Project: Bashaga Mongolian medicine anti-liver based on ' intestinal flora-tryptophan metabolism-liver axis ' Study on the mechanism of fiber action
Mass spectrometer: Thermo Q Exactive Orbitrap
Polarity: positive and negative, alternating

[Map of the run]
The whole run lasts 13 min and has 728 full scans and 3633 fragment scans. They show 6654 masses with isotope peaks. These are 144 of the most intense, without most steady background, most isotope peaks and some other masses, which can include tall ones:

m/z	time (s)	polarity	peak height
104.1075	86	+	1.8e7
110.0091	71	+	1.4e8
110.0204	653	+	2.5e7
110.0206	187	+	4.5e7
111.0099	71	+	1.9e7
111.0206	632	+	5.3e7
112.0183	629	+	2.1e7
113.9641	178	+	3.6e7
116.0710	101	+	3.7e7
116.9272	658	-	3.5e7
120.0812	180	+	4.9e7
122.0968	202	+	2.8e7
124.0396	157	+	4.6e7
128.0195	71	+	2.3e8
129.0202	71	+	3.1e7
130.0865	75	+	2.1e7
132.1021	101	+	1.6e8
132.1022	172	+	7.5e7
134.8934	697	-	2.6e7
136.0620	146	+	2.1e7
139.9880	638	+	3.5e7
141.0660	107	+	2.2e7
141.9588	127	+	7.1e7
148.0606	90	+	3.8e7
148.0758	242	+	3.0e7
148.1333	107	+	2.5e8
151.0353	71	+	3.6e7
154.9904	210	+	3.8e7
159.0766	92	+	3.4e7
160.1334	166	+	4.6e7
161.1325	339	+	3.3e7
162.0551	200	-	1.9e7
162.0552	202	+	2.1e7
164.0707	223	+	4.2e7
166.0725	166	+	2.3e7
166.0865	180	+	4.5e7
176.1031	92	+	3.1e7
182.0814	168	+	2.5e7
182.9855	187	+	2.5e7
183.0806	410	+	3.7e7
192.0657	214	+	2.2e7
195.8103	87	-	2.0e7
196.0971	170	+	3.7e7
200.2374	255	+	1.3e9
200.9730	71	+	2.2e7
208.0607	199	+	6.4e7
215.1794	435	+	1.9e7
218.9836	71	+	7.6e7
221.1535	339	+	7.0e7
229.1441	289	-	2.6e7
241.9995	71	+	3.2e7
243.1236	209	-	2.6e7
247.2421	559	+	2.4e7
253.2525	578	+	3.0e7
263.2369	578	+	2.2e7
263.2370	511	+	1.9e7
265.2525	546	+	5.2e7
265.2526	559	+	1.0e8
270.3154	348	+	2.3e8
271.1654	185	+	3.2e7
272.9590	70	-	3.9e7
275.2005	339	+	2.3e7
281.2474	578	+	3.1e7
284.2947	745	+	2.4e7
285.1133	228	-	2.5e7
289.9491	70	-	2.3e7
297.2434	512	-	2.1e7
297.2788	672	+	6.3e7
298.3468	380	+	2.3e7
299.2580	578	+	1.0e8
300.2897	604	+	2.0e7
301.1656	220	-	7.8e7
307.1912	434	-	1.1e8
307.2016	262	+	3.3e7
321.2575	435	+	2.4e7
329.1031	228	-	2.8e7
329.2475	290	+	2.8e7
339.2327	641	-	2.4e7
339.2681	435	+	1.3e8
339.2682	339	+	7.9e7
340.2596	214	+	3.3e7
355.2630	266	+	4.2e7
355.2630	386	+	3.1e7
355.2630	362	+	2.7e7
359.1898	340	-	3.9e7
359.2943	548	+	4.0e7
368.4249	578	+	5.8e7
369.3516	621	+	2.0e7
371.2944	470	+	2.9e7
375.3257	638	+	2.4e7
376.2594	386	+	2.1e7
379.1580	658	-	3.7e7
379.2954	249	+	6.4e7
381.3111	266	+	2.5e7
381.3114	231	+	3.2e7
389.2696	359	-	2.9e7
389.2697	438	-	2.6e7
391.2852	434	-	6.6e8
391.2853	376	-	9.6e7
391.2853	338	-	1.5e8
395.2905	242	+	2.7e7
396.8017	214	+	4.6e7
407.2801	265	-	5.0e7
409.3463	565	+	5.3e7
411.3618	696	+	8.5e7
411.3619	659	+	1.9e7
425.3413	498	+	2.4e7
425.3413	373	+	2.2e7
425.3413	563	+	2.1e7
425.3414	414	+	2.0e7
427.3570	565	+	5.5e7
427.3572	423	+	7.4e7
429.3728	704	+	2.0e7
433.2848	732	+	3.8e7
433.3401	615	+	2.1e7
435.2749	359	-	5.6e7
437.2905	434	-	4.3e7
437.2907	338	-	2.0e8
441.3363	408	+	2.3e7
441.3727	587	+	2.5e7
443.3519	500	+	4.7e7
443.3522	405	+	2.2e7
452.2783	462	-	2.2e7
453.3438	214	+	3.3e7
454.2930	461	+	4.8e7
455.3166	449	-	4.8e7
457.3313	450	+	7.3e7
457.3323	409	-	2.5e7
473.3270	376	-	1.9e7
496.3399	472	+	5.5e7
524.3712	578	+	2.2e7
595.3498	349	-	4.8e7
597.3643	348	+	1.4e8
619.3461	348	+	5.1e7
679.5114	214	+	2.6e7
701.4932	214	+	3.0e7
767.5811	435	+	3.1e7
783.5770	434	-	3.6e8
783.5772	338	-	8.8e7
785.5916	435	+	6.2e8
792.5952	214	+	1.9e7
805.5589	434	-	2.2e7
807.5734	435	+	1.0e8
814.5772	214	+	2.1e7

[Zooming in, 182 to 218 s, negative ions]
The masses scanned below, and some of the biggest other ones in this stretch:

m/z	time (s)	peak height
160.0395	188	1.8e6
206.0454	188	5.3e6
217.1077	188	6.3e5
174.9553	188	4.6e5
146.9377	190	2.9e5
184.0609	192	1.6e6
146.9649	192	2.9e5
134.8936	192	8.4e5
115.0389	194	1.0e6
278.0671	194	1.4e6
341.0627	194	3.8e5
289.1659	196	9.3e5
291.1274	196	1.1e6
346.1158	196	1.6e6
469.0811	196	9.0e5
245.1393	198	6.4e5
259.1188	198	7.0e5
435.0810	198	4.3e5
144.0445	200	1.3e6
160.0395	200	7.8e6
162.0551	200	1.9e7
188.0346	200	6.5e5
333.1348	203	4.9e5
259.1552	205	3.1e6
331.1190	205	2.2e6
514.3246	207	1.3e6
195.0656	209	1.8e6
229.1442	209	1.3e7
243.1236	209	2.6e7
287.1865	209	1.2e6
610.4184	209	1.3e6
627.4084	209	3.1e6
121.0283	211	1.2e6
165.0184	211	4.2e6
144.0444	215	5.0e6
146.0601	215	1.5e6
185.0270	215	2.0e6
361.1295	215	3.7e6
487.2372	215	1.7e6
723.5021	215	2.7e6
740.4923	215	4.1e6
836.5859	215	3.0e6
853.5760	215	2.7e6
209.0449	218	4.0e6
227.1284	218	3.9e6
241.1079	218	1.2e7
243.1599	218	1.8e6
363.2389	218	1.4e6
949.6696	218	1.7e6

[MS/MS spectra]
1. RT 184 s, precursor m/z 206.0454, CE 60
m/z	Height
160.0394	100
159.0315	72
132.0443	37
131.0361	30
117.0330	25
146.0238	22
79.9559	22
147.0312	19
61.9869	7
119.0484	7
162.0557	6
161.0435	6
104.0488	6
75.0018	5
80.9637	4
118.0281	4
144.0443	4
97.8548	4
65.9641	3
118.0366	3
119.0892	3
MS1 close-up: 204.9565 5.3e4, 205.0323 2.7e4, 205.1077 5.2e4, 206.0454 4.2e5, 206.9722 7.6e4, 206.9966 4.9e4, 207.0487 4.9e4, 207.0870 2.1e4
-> Precursor loses C2H4O2 to 146.0238. Ion formula probably C10H8NO4-.

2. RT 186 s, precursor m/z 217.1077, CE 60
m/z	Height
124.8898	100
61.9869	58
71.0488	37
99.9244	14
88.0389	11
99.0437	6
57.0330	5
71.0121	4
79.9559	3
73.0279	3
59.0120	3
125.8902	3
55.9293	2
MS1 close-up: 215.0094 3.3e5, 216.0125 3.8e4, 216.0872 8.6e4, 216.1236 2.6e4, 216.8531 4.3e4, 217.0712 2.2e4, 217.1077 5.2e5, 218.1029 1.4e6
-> Reads as inorganic or metal-containing ion. A better scan would help confirm this.

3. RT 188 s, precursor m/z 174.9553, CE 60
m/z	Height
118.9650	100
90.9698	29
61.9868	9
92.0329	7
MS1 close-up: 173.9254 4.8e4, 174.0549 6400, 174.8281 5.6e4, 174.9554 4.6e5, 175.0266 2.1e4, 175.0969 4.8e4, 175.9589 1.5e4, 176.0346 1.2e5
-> Reads as inorganic or metal-containing ion.

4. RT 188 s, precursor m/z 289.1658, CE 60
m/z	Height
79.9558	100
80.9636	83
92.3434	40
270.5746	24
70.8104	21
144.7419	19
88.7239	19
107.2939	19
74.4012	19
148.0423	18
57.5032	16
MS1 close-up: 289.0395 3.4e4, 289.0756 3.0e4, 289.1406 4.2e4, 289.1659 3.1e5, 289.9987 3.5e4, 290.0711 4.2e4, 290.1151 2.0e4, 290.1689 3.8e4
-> Ion formula probably C14H25O6-. A better scan would help confirm this. Much of the strong signal is not assigned to this ion.

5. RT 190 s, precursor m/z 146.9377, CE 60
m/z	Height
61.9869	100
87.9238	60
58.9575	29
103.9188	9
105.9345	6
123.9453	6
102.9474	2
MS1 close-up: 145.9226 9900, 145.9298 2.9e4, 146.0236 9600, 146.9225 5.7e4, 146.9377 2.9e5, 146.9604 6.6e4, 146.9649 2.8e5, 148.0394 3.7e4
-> Reads as inorganic or metal-containing ion. The spectrum may be mixed.

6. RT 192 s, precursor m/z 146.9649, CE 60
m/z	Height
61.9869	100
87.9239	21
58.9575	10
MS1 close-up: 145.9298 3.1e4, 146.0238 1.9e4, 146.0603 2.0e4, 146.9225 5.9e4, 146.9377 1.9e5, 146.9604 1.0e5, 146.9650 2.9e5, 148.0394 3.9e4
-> Reads as inorganic or metal-containing ion. A better scan would help confirm this. The spectrum may be mixed.

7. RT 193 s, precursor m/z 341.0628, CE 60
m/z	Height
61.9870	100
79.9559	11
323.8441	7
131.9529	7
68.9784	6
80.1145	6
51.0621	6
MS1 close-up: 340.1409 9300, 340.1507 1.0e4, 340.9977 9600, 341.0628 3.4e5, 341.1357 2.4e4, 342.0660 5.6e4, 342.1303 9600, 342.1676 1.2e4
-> Reads as inorganic or metal-containing ion.

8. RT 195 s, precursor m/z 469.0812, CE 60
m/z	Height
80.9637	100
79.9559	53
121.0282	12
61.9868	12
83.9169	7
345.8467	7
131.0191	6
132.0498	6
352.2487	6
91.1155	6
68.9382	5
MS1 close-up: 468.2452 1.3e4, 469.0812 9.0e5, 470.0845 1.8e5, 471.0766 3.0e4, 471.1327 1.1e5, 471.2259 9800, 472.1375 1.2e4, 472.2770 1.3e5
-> Reads as inorganic or metal-containing ion.

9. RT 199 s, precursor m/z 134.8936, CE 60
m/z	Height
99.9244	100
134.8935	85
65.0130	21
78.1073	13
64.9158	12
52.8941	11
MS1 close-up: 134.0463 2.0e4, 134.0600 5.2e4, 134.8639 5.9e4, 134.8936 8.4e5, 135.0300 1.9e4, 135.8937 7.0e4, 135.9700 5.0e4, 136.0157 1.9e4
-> Reads as inorganic or metal-containing ion.

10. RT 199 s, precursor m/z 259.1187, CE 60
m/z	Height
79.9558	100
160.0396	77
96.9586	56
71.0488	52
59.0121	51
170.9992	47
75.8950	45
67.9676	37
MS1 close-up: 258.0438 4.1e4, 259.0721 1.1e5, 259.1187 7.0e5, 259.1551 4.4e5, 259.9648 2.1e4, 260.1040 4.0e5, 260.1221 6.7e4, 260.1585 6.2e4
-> Ion formula probably C12H19O6-. A better scan would help confirm this. Much of the strong signal is not assigned to this ion.

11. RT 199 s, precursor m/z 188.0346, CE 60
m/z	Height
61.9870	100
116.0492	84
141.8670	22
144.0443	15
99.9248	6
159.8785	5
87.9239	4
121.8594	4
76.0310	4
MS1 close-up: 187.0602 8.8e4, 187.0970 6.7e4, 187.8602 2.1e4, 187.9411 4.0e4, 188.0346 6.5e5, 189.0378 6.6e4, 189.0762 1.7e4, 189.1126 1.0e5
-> Precursor loses CO2 to 144.0443. Ion formula probably C10H6NO3-. This ion alone may not settle the call.

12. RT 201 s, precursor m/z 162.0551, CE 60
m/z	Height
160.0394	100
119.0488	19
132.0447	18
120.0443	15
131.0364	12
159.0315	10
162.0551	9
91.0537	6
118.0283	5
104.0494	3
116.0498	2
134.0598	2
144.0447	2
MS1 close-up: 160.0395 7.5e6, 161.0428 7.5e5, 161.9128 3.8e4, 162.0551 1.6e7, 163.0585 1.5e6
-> Precursor loses CH2O to 132.0447, C2H2O to 120.0443, HNCO to 119.0488. No confident formula. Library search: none.

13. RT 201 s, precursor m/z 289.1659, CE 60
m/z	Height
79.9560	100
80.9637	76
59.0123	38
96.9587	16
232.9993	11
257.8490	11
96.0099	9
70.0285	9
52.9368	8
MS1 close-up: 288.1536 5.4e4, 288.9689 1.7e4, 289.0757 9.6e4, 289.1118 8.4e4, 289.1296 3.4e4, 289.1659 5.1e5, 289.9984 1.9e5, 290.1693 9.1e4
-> Ion formula probably C14H25O6-. A better scan would help confirm this. Much of the strong signal is not assigned to this ion.

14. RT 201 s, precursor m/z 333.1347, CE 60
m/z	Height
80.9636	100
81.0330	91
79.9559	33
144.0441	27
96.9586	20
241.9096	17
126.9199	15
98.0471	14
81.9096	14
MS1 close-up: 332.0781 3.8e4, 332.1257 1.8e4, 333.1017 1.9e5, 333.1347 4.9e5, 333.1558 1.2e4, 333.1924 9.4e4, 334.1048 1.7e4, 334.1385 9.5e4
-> Ion formula probably C18H21O6-. This ion alone may not settle the call. Much of the strong signal is not assigned to this ion.

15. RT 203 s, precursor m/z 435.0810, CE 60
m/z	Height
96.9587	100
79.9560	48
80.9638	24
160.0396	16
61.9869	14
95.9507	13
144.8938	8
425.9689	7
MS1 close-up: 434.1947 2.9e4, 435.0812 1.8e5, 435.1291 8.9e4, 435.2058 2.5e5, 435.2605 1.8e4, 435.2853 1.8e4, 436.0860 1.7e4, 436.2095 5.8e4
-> Reads as inorganic or metal-containing ion. The spectrum may be mixed.

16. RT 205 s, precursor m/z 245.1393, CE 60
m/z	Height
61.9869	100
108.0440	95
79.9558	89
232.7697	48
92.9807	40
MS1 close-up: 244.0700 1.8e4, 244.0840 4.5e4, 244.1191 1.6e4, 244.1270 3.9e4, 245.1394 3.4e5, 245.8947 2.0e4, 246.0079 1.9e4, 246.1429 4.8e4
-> Ion formula probably C12H21O5-. Much of the strong signal is not assigned to this ion.

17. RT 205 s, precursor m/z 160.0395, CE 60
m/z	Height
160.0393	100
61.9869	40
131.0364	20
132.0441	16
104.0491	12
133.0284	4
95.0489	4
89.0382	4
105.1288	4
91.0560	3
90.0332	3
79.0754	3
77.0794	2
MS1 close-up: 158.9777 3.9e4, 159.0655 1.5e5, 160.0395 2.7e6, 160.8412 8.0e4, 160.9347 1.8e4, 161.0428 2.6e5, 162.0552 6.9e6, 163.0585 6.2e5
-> Precursor loses HCN to 133.0284, CO to 132.0441. Low-mass fragments fit 91.0560 C7H7-. No confident formula. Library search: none.

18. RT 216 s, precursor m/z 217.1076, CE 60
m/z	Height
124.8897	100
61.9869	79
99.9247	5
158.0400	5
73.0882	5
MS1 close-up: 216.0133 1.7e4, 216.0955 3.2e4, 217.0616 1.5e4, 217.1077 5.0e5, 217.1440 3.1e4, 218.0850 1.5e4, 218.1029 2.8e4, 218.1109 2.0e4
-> Reads as inorganic or metal-containing ion.

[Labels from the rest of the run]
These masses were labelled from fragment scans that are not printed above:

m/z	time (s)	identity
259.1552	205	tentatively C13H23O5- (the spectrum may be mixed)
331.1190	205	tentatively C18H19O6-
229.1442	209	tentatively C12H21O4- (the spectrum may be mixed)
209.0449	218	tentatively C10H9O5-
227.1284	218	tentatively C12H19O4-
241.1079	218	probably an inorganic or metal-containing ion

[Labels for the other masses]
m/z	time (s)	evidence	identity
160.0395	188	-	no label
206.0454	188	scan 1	tentatively C10H8NO4-
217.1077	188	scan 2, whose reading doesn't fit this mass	no label
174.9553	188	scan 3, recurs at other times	probably an inorganic or metal-containing ion (perhaps background, or a peak's tail)
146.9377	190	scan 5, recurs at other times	probably an inorganic or metal-containing ion (perhaps background, or a peak's tail)
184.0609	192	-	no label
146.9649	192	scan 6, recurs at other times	probably an inorganic or metal-containing ion (perhaps background, or a peak's tail)
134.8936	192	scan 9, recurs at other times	probably an inorganic or metal-containing ion (perhaps background, or a peak's tail)
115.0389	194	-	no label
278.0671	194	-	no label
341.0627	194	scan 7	probably an inorganic or metal-containing ion
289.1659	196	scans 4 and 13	tentatively C14H25O6- (the spectrum may be mixed)
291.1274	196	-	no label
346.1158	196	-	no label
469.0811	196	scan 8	probably an inorganic or metal-containing ion
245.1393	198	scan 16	tentatively C12H21O5- (the spectrum may be mixed)
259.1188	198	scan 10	tentatively C12H19O6- (the spectrum may be mixed)
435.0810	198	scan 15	probably an inorganic or metal-containing ion
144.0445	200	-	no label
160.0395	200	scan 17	no label
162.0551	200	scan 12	no label
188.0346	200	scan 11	tentatively C10H6NO3-
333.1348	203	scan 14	tentatively C18H21O6- (the spectrum may be mixed)
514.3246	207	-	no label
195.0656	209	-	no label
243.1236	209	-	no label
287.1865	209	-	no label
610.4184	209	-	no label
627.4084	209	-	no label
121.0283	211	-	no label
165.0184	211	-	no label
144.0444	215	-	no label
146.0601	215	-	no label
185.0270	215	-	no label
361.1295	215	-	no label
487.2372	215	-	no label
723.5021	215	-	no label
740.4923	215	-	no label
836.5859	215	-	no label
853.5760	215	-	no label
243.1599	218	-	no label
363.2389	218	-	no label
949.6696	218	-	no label